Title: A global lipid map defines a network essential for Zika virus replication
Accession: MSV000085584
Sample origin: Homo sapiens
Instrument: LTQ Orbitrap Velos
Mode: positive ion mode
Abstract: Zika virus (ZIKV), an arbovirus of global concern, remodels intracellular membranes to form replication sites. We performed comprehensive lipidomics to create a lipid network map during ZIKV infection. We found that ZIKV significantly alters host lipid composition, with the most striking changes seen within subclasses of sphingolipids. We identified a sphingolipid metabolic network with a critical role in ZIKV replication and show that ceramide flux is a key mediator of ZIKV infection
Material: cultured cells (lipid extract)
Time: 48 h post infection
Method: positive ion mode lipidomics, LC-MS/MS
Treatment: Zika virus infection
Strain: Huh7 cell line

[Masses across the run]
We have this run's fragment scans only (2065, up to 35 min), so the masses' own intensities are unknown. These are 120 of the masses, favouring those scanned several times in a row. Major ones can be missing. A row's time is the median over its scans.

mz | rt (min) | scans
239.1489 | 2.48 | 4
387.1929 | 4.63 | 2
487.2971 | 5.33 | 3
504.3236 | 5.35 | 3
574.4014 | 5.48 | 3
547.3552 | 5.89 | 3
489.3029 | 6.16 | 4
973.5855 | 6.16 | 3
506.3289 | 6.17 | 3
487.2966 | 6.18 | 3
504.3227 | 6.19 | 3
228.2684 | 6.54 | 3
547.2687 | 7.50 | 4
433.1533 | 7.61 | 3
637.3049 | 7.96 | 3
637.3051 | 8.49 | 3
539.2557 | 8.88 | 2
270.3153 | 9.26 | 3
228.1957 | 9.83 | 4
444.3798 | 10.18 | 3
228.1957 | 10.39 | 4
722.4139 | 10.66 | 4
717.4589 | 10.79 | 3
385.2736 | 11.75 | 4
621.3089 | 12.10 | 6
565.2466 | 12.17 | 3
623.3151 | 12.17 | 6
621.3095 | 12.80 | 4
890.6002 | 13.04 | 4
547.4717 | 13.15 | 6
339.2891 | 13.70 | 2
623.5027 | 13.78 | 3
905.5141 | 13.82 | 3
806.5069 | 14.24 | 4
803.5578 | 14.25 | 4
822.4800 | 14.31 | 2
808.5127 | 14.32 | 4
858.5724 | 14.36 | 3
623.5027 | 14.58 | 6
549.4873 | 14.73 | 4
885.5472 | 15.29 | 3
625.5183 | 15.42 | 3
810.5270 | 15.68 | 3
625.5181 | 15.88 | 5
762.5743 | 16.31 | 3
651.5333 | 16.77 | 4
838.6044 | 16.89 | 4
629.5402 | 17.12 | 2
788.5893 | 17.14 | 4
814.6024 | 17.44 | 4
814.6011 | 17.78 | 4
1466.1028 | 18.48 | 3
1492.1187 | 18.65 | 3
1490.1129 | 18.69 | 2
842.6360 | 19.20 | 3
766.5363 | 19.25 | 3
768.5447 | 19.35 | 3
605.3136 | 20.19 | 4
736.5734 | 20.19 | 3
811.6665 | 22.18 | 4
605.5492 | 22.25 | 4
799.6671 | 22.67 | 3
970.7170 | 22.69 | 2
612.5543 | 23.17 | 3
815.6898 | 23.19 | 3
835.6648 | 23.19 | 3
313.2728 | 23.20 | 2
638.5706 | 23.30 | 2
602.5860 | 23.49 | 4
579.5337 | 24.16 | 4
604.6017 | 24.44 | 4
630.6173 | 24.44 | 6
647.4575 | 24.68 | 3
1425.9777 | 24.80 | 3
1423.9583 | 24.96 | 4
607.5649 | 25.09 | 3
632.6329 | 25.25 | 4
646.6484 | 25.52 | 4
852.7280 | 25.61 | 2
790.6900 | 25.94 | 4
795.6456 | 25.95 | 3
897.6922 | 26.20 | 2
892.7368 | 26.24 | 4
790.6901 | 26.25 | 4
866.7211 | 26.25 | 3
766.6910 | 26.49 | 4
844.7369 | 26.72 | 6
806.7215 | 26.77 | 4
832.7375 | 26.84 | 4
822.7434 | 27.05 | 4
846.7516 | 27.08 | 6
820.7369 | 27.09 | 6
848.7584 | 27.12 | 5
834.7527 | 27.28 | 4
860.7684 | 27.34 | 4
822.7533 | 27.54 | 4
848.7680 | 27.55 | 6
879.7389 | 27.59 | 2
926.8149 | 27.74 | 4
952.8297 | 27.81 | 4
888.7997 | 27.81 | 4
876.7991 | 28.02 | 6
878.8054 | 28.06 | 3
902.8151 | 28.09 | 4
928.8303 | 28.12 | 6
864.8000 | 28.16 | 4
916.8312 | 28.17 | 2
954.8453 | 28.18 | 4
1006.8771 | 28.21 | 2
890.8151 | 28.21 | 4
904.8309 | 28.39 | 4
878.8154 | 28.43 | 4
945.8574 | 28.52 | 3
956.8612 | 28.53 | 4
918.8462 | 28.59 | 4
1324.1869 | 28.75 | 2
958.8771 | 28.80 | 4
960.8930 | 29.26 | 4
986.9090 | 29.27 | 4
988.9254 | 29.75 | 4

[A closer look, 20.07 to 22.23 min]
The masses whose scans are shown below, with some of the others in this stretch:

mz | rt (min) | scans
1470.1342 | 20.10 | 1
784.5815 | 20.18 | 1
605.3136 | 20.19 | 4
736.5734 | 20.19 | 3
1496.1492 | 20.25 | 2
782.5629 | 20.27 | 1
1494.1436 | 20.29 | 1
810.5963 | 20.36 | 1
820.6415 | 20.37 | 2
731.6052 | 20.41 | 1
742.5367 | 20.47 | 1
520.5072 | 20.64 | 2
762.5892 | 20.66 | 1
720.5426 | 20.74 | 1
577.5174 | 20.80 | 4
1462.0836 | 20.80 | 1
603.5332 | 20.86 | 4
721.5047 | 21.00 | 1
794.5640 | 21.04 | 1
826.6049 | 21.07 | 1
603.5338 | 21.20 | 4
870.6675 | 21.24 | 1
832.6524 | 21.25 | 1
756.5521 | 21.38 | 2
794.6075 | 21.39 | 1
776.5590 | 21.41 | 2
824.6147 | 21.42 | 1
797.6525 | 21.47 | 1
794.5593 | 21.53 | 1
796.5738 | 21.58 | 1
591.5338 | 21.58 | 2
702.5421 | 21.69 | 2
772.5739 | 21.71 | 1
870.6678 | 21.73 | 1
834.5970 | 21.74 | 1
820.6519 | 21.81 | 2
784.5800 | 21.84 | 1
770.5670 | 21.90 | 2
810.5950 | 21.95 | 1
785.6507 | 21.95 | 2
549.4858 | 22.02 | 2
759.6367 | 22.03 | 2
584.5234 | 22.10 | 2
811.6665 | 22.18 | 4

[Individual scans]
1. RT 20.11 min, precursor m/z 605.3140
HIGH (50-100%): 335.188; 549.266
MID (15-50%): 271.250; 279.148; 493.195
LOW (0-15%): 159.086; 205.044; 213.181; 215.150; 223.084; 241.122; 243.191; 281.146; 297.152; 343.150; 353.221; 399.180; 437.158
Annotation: Composition C33H51O6P2+; not identified further. This scan alone may not settle the call.

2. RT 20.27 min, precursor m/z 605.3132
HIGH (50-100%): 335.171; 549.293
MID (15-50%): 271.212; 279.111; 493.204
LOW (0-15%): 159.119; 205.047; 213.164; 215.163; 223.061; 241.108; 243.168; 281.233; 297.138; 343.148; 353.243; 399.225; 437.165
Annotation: Composition C33H51O6P2+; not identified further. This scan alone may not settle the call.

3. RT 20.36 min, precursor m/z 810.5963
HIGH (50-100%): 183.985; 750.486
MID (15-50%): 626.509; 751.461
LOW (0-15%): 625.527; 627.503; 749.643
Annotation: Ion formula probably C46H85NO8P+. This scan alone may not settle the call. Some main peaks are unassigned, so the spectrum may be mixed.

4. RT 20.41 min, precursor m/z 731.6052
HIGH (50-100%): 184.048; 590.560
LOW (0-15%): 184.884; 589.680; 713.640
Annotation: Ion formula probably C41H84N2O6P+.

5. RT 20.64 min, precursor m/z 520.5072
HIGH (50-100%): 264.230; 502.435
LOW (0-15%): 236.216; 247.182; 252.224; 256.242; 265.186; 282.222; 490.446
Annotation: Composition C34H66NO2+; not identified further. This scan alone may not settle the call.

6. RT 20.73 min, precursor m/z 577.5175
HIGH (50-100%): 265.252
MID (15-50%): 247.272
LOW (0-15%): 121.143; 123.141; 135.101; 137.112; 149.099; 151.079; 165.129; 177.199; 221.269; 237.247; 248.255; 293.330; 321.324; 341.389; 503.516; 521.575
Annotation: Ion formula probably C37H69O4+. Confidence 0.79.
Annotated peaks:
265.252 C18H33O+
135.101 C6H15O3+

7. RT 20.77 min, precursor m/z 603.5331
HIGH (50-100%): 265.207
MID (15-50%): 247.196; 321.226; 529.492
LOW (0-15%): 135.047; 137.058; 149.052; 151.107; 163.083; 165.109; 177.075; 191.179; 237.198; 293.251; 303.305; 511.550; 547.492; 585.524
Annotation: Ion formula probably C39H71O4+. Some main peaks are unassigned, so the spectrum may be mixed.

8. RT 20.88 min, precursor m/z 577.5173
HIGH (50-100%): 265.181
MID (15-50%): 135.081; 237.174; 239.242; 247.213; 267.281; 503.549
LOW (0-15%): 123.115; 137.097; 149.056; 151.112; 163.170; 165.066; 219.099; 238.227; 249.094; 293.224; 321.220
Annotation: Composition C37H69O4+; not identified further. This scan alone may not settle the call.

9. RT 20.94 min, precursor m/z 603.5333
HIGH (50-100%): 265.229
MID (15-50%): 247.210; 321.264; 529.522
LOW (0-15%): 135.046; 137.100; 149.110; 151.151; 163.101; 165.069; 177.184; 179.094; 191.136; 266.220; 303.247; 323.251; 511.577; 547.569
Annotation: Composition C39H71O4+; not identified further. This scan alone may not settle the call. Some main peaks are unassigned, so the spectrum may be mixed.

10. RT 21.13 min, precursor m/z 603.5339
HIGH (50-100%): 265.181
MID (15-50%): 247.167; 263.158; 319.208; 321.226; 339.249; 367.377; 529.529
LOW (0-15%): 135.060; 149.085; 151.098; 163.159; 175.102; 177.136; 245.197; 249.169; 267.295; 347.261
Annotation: Composition C39H71O4+; not identified further. This scan alone may not settle the call.

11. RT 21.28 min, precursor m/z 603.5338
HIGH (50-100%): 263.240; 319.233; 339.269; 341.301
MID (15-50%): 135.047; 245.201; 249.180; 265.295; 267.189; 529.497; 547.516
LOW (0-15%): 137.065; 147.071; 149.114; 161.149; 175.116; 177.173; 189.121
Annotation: Ion formula probably C39H71O4+. Some main peaks are unassigned, so the spectrum may be mixed.

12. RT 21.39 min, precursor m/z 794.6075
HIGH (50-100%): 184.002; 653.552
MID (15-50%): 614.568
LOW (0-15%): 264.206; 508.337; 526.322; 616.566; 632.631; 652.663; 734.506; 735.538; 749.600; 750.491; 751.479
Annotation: Ion formula probably C46H85NO7P+. This scan alone may not settle the call. Confidence 0.72.
Annotated peaks:
653.552 C43H73O4+
632.631 C42H82NO2+
614.568 C44H72N+

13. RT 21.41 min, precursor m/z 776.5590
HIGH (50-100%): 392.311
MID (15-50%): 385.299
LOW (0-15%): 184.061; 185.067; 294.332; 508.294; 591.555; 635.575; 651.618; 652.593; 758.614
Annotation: Composition C45H79NO7P+; not identified further. This scan alone may not settle the call.

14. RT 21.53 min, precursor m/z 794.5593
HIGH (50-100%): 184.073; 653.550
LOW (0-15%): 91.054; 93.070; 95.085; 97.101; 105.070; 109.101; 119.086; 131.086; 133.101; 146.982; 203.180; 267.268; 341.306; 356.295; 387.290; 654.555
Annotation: Fragments with one fitting formula: 133.101 C10H13+, 119.086 C9H11+, 109.101 C8H13+, 95.085 C7H11+, 91.054 C7H7+.

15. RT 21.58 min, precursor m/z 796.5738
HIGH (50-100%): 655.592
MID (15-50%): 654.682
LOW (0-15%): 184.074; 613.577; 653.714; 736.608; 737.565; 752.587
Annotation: Composition C45H81NO8P+; not identified further. The selected precursor is its M+2 isotope peak. Confidence 0.95.

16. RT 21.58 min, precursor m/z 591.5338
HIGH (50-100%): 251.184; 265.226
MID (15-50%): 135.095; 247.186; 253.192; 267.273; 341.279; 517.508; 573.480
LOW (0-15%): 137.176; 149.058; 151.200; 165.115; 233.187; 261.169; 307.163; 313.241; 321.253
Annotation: Composition C38H71O4+; not identified further. This scan alone may not settle the call.

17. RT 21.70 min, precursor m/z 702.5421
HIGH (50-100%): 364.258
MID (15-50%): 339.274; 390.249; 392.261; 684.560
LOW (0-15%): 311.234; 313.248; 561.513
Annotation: Composition C39H77NO7P+; not identified further. This scan alone may not settle the call.

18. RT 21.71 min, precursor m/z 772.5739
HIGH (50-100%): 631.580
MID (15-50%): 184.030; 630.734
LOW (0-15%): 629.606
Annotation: Ion formula probably C43H81NO8P+. The selected precursor is its M+2 isotope peak.

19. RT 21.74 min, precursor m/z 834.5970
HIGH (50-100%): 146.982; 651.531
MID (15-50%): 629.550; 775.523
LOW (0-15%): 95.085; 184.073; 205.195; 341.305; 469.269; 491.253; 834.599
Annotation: Ion formula probably C46H86NNaO8P+. Confidence 0.59.
Annotated peaks:
834.599 C46H86NNaO8P+ (precursor)
775.523 C43H77NaO8P+
491.253 C25H41NaO6P+
341.305 C21H41O3+
146.982 C2H5NaO4P+

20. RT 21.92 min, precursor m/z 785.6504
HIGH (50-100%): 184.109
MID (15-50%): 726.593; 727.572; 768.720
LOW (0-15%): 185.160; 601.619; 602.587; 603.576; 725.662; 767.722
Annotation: Ion formula probably C45H90N2O6P+. This scan alone may not settle the call. Confidence 0.70.
Annotated peaks:
727.572 C41H80N2O6P+
602.587 C40H76NO2+
184.109 C6H19NO3P+

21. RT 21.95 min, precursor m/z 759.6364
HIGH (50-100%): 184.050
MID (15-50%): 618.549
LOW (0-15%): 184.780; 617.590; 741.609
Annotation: Ion formula probably C43H88N2O6P+. Confidence 0.53.

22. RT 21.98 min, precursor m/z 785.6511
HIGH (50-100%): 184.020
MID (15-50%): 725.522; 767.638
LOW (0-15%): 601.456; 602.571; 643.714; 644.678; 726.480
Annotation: Composition C45H90N2O6P+; not identified further. This scan alone may not settle the call.

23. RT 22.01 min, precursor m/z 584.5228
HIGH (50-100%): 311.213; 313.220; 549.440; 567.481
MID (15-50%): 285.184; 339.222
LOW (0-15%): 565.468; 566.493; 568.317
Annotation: Ion formula probably C35H70NO5+. This scan alone may not settle the call. Some main peaks are unassigned, so the spectrum may be mixed.

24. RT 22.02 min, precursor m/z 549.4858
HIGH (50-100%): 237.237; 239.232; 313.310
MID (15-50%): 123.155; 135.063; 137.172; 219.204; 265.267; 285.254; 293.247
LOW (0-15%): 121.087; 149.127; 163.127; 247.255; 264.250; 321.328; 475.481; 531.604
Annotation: Composition C35H65O4+; not identified further. This scan alone may not settle the call.

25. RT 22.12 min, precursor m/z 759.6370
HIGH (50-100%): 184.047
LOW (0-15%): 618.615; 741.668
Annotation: Ion formula probably C43H88N2O6P+. This scan alone may not settle the call.

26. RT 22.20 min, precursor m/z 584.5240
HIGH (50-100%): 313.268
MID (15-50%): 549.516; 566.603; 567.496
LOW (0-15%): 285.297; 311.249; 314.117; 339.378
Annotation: Composition C35H70NO5+; not identified further. This scan alone may not settle the call. Some main peaks are unassigned, so the spectrum may be mixed.

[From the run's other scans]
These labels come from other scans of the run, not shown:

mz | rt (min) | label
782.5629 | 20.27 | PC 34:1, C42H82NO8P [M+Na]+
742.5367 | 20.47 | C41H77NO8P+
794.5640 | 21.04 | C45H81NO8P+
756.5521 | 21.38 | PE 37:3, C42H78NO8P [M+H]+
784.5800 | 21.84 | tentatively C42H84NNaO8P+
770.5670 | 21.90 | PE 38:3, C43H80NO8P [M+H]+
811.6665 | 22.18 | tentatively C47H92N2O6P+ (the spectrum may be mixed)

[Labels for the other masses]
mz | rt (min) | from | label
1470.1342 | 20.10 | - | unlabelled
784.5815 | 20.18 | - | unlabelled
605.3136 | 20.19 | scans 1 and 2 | probably C33H51O6P2+
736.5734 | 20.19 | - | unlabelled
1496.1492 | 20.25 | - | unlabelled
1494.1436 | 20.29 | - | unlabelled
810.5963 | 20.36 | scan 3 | tentatively C46H85NO8P+ (the spectrum may be mixed)
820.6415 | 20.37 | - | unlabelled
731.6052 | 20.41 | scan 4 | tentatively C41H84N2O6P+
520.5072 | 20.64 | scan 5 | probably C34H66NO2+
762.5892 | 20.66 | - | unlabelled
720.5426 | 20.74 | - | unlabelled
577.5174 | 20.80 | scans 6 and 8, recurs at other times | tentatively C37H69O4+ (perhaps background, or a peak's tail)
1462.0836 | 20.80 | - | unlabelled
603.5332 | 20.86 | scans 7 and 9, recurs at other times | tentatively C39H71O4+ (the spectrum may be mixed) (perhaps background, or a peak's tail)
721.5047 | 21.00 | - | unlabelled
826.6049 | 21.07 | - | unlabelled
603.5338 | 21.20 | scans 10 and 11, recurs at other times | probably C39H71O4+ (perhaps background, or a peak's tail)
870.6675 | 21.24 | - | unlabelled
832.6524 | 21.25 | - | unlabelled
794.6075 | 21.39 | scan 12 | tentatively C46H85NO7P+
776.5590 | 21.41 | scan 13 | probably C45H79NO7P+
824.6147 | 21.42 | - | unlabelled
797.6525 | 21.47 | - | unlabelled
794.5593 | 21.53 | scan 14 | unlabelled
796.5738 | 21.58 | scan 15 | perhaps an isotope peak of C45H81NO8P+
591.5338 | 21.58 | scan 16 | probably C38H71O4+
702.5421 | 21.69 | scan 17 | probably C39H77NO7P+
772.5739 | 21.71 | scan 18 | perhaps an isotope peak of C43H81NO8P+
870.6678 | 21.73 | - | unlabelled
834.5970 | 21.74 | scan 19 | tentatively C46H86NNaO8P+
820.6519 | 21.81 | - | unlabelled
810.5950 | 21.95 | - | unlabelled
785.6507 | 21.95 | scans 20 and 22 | tentatively C45H90N2O6P+
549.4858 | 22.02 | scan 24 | probably C35H65O4+
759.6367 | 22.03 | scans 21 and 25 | tentatively C43H88N2O6P+
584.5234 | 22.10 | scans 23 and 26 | tentatively C35H70NO5+ (the spectrum may be mixed)